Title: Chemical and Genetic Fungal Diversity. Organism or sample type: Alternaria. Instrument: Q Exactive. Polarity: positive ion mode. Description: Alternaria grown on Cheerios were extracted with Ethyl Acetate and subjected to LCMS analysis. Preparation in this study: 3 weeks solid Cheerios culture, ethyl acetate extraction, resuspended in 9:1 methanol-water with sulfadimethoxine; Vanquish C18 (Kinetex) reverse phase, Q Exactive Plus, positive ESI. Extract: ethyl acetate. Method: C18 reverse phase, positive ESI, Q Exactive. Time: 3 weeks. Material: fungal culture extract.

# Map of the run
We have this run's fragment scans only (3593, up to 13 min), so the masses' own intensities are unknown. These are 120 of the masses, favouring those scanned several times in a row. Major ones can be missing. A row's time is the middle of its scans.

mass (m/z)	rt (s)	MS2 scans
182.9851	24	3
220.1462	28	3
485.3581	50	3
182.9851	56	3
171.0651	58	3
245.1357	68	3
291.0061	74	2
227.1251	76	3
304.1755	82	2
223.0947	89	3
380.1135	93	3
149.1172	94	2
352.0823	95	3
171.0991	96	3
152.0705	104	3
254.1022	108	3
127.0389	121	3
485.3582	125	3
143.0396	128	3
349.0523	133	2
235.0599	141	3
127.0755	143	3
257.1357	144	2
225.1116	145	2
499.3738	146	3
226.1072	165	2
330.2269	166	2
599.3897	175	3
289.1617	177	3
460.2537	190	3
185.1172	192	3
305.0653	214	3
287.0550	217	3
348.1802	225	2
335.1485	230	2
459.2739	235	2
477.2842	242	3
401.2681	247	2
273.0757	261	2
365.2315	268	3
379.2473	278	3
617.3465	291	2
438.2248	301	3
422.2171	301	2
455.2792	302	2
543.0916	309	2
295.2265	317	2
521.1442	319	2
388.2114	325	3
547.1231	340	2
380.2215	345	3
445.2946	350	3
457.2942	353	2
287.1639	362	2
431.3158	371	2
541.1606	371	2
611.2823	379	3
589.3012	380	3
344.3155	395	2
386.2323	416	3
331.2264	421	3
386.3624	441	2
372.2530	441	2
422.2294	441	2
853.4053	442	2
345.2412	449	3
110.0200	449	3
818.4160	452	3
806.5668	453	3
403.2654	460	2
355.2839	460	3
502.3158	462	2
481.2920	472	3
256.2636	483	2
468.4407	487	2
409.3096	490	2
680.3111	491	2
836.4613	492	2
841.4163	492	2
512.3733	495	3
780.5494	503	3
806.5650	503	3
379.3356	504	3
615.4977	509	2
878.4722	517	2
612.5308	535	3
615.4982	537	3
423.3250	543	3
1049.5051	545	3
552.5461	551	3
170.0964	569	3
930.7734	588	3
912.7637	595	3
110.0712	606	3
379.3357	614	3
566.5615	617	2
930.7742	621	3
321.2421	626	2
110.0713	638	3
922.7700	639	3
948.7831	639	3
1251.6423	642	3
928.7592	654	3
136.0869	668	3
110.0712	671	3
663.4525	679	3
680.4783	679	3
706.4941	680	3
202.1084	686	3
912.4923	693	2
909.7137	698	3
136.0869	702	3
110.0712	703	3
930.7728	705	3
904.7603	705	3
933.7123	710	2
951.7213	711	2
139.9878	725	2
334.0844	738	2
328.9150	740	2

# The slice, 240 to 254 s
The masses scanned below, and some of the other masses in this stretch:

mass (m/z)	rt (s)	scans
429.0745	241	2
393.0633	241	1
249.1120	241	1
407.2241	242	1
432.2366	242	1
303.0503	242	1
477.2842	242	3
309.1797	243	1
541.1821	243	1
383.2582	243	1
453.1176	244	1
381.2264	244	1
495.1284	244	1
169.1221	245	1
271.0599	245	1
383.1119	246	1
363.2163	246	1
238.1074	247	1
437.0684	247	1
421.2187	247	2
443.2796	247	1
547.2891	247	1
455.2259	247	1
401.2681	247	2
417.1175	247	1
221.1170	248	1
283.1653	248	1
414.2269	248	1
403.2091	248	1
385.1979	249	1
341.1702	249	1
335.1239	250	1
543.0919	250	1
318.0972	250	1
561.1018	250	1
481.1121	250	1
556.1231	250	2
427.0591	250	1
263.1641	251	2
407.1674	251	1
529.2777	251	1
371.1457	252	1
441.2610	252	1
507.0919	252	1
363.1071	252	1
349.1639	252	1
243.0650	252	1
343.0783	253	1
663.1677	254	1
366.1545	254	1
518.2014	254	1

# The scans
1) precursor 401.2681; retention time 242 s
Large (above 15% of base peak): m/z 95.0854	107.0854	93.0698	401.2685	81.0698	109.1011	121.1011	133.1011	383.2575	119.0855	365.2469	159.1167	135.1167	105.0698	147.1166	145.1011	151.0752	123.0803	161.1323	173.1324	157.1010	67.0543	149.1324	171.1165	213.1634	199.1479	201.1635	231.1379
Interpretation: Peaks explained: 107.0854 C8H11+, 95.0854 C7H11+, 93.0698 C7H9+. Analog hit: terpestacin | CC1=CCC2(C)C(=O)C(=O)C(=C(C)CO)C2CCC(C)C(O)CCC(C)=CCC1 | [M+H]+ | delta -2.0157 | -H2. Ion C25H37O4+, neutral C25H36O4. Suggests two fewer hydrogens (one more ring or double bond). The formula is firmer than the structure.

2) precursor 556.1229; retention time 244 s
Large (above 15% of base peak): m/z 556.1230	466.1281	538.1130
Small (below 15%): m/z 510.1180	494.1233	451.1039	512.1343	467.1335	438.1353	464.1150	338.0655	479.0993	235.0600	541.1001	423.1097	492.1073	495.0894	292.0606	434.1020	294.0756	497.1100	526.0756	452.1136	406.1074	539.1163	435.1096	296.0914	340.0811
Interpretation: Assigned ions: 538.1130 C30H20NO9+, 510.1180 C29H20NO8+, 494.1233 C29H20NO7+, 466.1281 C28H20NO6+. Ion C30H22NO10+, likely [M+H]+ of C30H21NO10; structure open.

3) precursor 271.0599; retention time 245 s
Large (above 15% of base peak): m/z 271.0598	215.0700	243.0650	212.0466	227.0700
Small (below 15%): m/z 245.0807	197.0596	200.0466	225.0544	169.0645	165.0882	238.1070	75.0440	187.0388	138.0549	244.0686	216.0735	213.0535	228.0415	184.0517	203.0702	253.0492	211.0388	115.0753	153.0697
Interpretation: Peaks explained: 243.0650 C14H11O4+, 227.0700 C14H11O3+, 215.0700 C13H11O3+. Composition C15H11O5+; not identified further.

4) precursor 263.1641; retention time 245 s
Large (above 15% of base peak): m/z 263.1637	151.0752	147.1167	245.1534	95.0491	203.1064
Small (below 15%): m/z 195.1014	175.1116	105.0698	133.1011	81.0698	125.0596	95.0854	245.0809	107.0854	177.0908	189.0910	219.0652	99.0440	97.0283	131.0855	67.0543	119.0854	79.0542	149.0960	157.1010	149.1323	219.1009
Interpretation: Fragment formulas: 151.0752 C9H11O2+, 147.1167 C11H15+. Composition C16H23O3+; not identified further.

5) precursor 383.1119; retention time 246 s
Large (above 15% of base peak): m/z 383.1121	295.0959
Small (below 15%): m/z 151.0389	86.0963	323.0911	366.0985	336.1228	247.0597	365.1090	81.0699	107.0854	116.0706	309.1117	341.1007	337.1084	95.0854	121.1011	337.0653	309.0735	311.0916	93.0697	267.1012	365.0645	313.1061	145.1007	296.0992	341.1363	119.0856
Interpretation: Precursor loses C2H2O to 341.1007, C2H4O2 to 323.0911, C2H2O3 to 309.1117. Low-mass fragments fit 116.0706 C5H10NO2+, 107.0854 C8H11+, 95.0854 C7H11+, 86.0963 C5H12N+, 81.0699 C6H9+. Candidate ion formulas, none certain: C13H23N2O9S+ 0.15. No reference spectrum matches.

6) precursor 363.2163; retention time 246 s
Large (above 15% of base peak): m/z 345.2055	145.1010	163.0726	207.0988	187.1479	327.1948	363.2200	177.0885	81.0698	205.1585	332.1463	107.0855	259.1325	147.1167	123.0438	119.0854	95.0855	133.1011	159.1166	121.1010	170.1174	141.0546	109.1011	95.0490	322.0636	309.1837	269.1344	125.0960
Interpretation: Precursor loses H2O to 345.2055, 2 H2O to 327.1948, 3 H2O to 309.1837. Low-mass fragments fit 147.1167 C11H15+, 145.1010 C11H13+, 123.0438 C7H7O2+, 107.0855 C8H11+, 81.0698 C6H9+. No confident formula. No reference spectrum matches.

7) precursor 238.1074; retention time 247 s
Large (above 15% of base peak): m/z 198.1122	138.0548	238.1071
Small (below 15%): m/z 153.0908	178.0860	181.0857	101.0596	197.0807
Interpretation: Assigned ions: 178.0860 C10H12NO2+, 153.0908 C9H13O2+, 138.0548 C7H8NO2+. Ion C12H16NO4+, likely [M]+ of C12H16NO4; structure open.
Possible structures for C12H16NO4 [M]+ (probability):
- COC(=O)c1ccc[n+](CCCCC(=O)O)c1 (in silico): 12%
- other: 88%

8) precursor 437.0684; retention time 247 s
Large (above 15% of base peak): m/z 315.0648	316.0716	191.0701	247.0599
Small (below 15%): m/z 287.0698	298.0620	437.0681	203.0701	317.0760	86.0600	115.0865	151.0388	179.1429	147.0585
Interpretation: Candidate ion formulas, none certain: C15H21N2O9S2+ 0.09. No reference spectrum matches.

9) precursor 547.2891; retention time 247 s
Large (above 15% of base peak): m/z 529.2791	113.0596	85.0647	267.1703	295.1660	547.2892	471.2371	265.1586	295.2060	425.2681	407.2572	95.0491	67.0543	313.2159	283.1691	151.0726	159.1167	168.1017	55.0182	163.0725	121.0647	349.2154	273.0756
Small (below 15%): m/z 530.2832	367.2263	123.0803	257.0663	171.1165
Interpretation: Precursor loses H2O to 529.2791, C6H12O6 to 367.2263. Low-mass fragments fit 159.1167 C12H15+, 113.0596 C6H9O2+, 95.0491 C6H7O+, 85.0647 C5H9O+, 67.0543 C5H7+. No confident formula. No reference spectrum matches.

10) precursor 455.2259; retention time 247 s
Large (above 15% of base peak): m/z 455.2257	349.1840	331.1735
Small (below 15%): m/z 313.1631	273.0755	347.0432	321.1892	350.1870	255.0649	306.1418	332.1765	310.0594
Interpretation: Assigned product ions: 349.1840 C15H26N4NaO4+, 331.1735 C15H24N4NaO3+, 321.1892 C14H26N4NaO3+, 313.1631 C15H22N4NaO2+, 273.0755 C15H13O5+, 255.0649 C15H11O4+. Ion C22H32N4NaO5+, likely [M+Na]+ of C22H32N4O5; structure open.
Possible structures for C22H32N4O5 [M+Na]+ (probability):
- CC(C)CC1NC(=O)C(C)N(C)C(=O)CNC(=O)C(C(O)c2ccccc2)N(C)C1=O: 51%
- other: 49%

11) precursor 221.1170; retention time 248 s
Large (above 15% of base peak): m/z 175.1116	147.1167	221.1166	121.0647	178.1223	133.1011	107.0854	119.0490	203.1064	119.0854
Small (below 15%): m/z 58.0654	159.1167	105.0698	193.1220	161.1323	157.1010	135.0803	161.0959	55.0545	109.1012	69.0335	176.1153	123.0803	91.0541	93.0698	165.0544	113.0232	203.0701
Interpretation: Fragment formulas: 175.1116 C12H15O+, 147.1167 C11H15+, 121.0647 C8H9O+. Composition C13H17O3+; not identified further.

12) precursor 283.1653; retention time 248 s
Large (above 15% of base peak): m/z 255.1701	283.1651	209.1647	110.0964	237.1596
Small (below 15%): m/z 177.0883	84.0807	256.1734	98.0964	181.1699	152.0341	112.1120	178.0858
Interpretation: Assigned ions: 255.1701 C13H23N2O3+, 209.1647 C12H21N2O+. Composition C14H23N2O4+; not identified further. Class: Carboxylic acids and derivatives.

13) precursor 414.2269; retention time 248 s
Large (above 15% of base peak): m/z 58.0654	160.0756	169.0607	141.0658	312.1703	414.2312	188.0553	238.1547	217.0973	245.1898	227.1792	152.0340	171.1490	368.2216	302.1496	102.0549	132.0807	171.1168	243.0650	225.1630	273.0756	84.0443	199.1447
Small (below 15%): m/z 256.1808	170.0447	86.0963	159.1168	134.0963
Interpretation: Precursor loses CH2O2 to 368.2216. Ion C24H32NO5+, likely [M+H]+ of C24H31NO5; structure open. A better scan would help confirm this.

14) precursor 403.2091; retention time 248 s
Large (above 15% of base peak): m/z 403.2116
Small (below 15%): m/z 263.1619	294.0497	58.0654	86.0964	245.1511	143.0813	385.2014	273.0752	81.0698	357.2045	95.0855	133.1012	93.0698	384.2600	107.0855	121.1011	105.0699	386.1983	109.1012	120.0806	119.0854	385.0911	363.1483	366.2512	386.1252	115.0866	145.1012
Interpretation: Precursor loses CH2O2 to 357.2045. Low-mass fragments fit 143.0813 C6H11N2O2+, 95.0855 C7H11+, 86.0964 C5H12N+, 81.0698 C6H9+, 58.0654 C3H8N+. No confident formula. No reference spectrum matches.

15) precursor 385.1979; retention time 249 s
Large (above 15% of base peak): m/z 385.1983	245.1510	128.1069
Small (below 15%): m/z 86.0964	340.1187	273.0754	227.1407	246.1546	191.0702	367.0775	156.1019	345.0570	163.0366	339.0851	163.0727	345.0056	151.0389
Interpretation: Low-mass fragments fit 156.1019 C8H14NO2+, 128.1069 C7H14NO+, 86.0964 C5H12N+. No confident formula. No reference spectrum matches.

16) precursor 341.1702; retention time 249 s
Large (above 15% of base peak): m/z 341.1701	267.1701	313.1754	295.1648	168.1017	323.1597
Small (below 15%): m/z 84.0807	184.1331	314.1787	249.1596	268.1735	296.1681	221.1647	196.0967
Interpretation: Assigned product ions: 323.1597 C16H23N2O5+, 313.1754 C15H25N2O5+, 295.1648 C15H23N2O4+, 267.1701 C14H23N2O3+, 168.1017 C9H14NO2+, 84.0807 C5H10N+. Ion C16H25N2O6+, likely [M+H]+ of C16H24N2O6; structure open.

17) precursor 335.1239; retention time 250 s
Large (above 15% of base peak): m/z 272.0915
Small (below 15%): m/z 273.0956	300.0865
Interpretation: Candidate ion formulas, none certain: C16H19N2O6+ 0.79. The first would be C16H18N2O6 as [M+H]+. Under C16H19N2O6+: fragment formulas: 300.0865 C16H14NO5+, 272.0915 C15H14NO4+. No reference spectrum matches.

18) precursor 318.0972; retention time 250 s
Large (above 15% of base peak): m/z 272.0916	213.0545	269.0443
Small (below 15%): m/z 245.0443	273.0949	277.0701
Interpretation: Peaks explained: 272.0916 C15H14NO4+, 269.0443 C15H9O5+, 213.0545 C13H9O3+. Composition C16H16NO6+; not identified further.

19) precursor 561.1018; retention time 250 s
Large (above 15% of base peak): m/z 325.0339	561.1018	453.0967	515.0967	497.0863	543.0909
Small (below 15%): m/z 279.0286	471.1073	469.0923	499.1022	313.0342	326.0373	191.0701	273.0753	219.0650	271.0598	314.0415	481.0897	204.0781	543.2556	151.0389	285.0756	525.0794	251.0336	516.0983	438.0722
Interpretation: Assigned ions: 515.0967 C28H19O10+, 453.0967 C27H17O7+, 325.0339 C17H9O7+. Composition C29H21O12+; not identified further.

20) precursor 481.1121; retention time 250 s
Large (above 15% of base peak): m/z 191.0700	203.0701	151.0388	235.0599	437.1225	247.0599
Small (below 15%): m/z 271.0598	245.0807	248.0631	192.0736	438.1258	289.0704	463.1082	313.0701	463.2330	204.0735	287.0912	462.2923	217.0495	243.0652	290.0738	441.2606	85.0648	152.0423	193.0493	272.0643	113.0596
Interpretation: Precursor loses CO2 to 437.1225. Low-mass fragments fit 85.0648 C5H9O+. Candidate ion formulas, none certain: C25H21O10+ 0.74. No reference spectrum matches.

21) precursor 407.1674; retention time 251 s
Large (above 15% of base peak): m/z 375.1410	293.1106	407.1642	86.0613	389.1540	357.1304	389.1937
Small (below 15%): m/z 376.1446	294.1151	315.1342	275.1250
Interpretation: Precursor loses CH4O to 375.1410. Best ion formula, uncertain: C19H28NaO8+. A better scan would help confirm this.

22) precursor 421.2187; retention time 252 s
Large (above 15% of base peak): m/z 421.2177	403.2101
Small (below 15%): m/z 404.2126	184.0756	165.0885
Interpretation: Ion C21H34NaO7+, likely [M+Na]+ of C21H34O7; structure open. A better scan would help confirm this.

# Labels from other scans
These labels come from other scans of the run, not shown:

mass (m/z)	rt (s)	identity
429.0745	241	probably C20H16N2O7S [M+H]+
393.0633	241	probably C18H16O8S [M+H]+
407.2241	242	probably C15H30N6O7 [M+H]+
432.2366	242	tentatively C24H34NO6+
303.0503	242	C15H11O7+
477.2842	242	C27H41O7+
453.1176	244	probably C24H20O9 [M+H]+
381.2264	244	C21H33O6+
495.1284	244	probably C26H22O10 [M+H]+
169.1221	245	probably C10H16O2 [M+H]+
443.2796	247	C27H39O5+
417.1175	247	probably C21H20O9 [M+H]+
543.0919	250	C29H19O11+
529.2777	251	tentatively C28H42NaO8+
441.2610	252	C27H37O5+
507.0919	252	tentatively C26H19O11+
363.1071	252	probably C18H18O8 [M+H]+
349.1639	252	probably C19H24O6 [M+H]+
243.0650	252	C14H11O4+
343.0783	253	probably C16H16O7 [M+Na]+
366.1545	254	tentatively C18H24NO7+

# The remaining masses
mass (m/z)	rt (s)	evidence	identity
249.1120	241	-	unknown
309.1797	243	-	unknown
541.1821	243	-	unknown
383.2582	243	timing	probably [M+H-H2O]+ of the molecule that gives 401.2681 (C25H36O4)
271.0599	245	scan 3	C15H11O5+
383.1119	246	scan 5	unknown
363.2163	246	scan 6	unknown
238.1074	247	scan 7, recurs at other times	probably C12H16NO4 [M]+ (perhaps background, or a peak's tail)
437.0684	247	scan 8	unknown
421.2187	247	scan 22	probably C21H34O7 [M+Na]+
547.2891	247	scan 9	unknown
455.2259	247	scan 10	probably C22H32N4O5 [M+Na]+
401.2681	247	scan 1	probably C25H36O4 [M+H]+
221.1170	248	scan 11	C13H17O3+
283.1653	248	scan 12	C14H23N2O4+
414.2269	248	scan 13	probably C24H31NO5 [M+H]+
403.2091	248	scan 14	unknown
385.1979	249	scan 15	unknown
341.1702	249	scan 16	probably C16H24N2O6 [M+H]+
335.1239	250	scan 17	unknown
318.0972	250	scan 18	C16H16NO6+
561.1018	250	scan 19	C29H21O12+
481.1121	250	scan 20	unknown
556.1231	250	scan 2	probably C30H21NO10 [M+H]+
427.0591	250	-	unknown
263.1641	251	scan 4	C16H23O3+
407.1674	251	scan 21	tentatively C19H28NaO8+
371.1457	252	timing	probably [M+Na]+ of the molecule that gives 349.1639 (C19H24O6)
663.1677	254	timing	probably [2M+Na]+ of the molecule that gives 343.0783 (C16H16O7)
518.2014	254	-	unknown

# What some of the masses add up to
- At 247 s, 2 masses probably come from one molecule, C25H36O4: 401.2681 [M+H]+ and 383.2582 [M+H-H2O]+.
- At 252 s, 2 masses probably come from one molecule, C19H24O6: 349.1639 [M+H]+ and 371.1457 [M+Na]+.
- At 253 s, 2 masses probably come from one molecule, C16H16O7: 343.0783 [M+Na]+ and 663.1677 [2M+Na]+.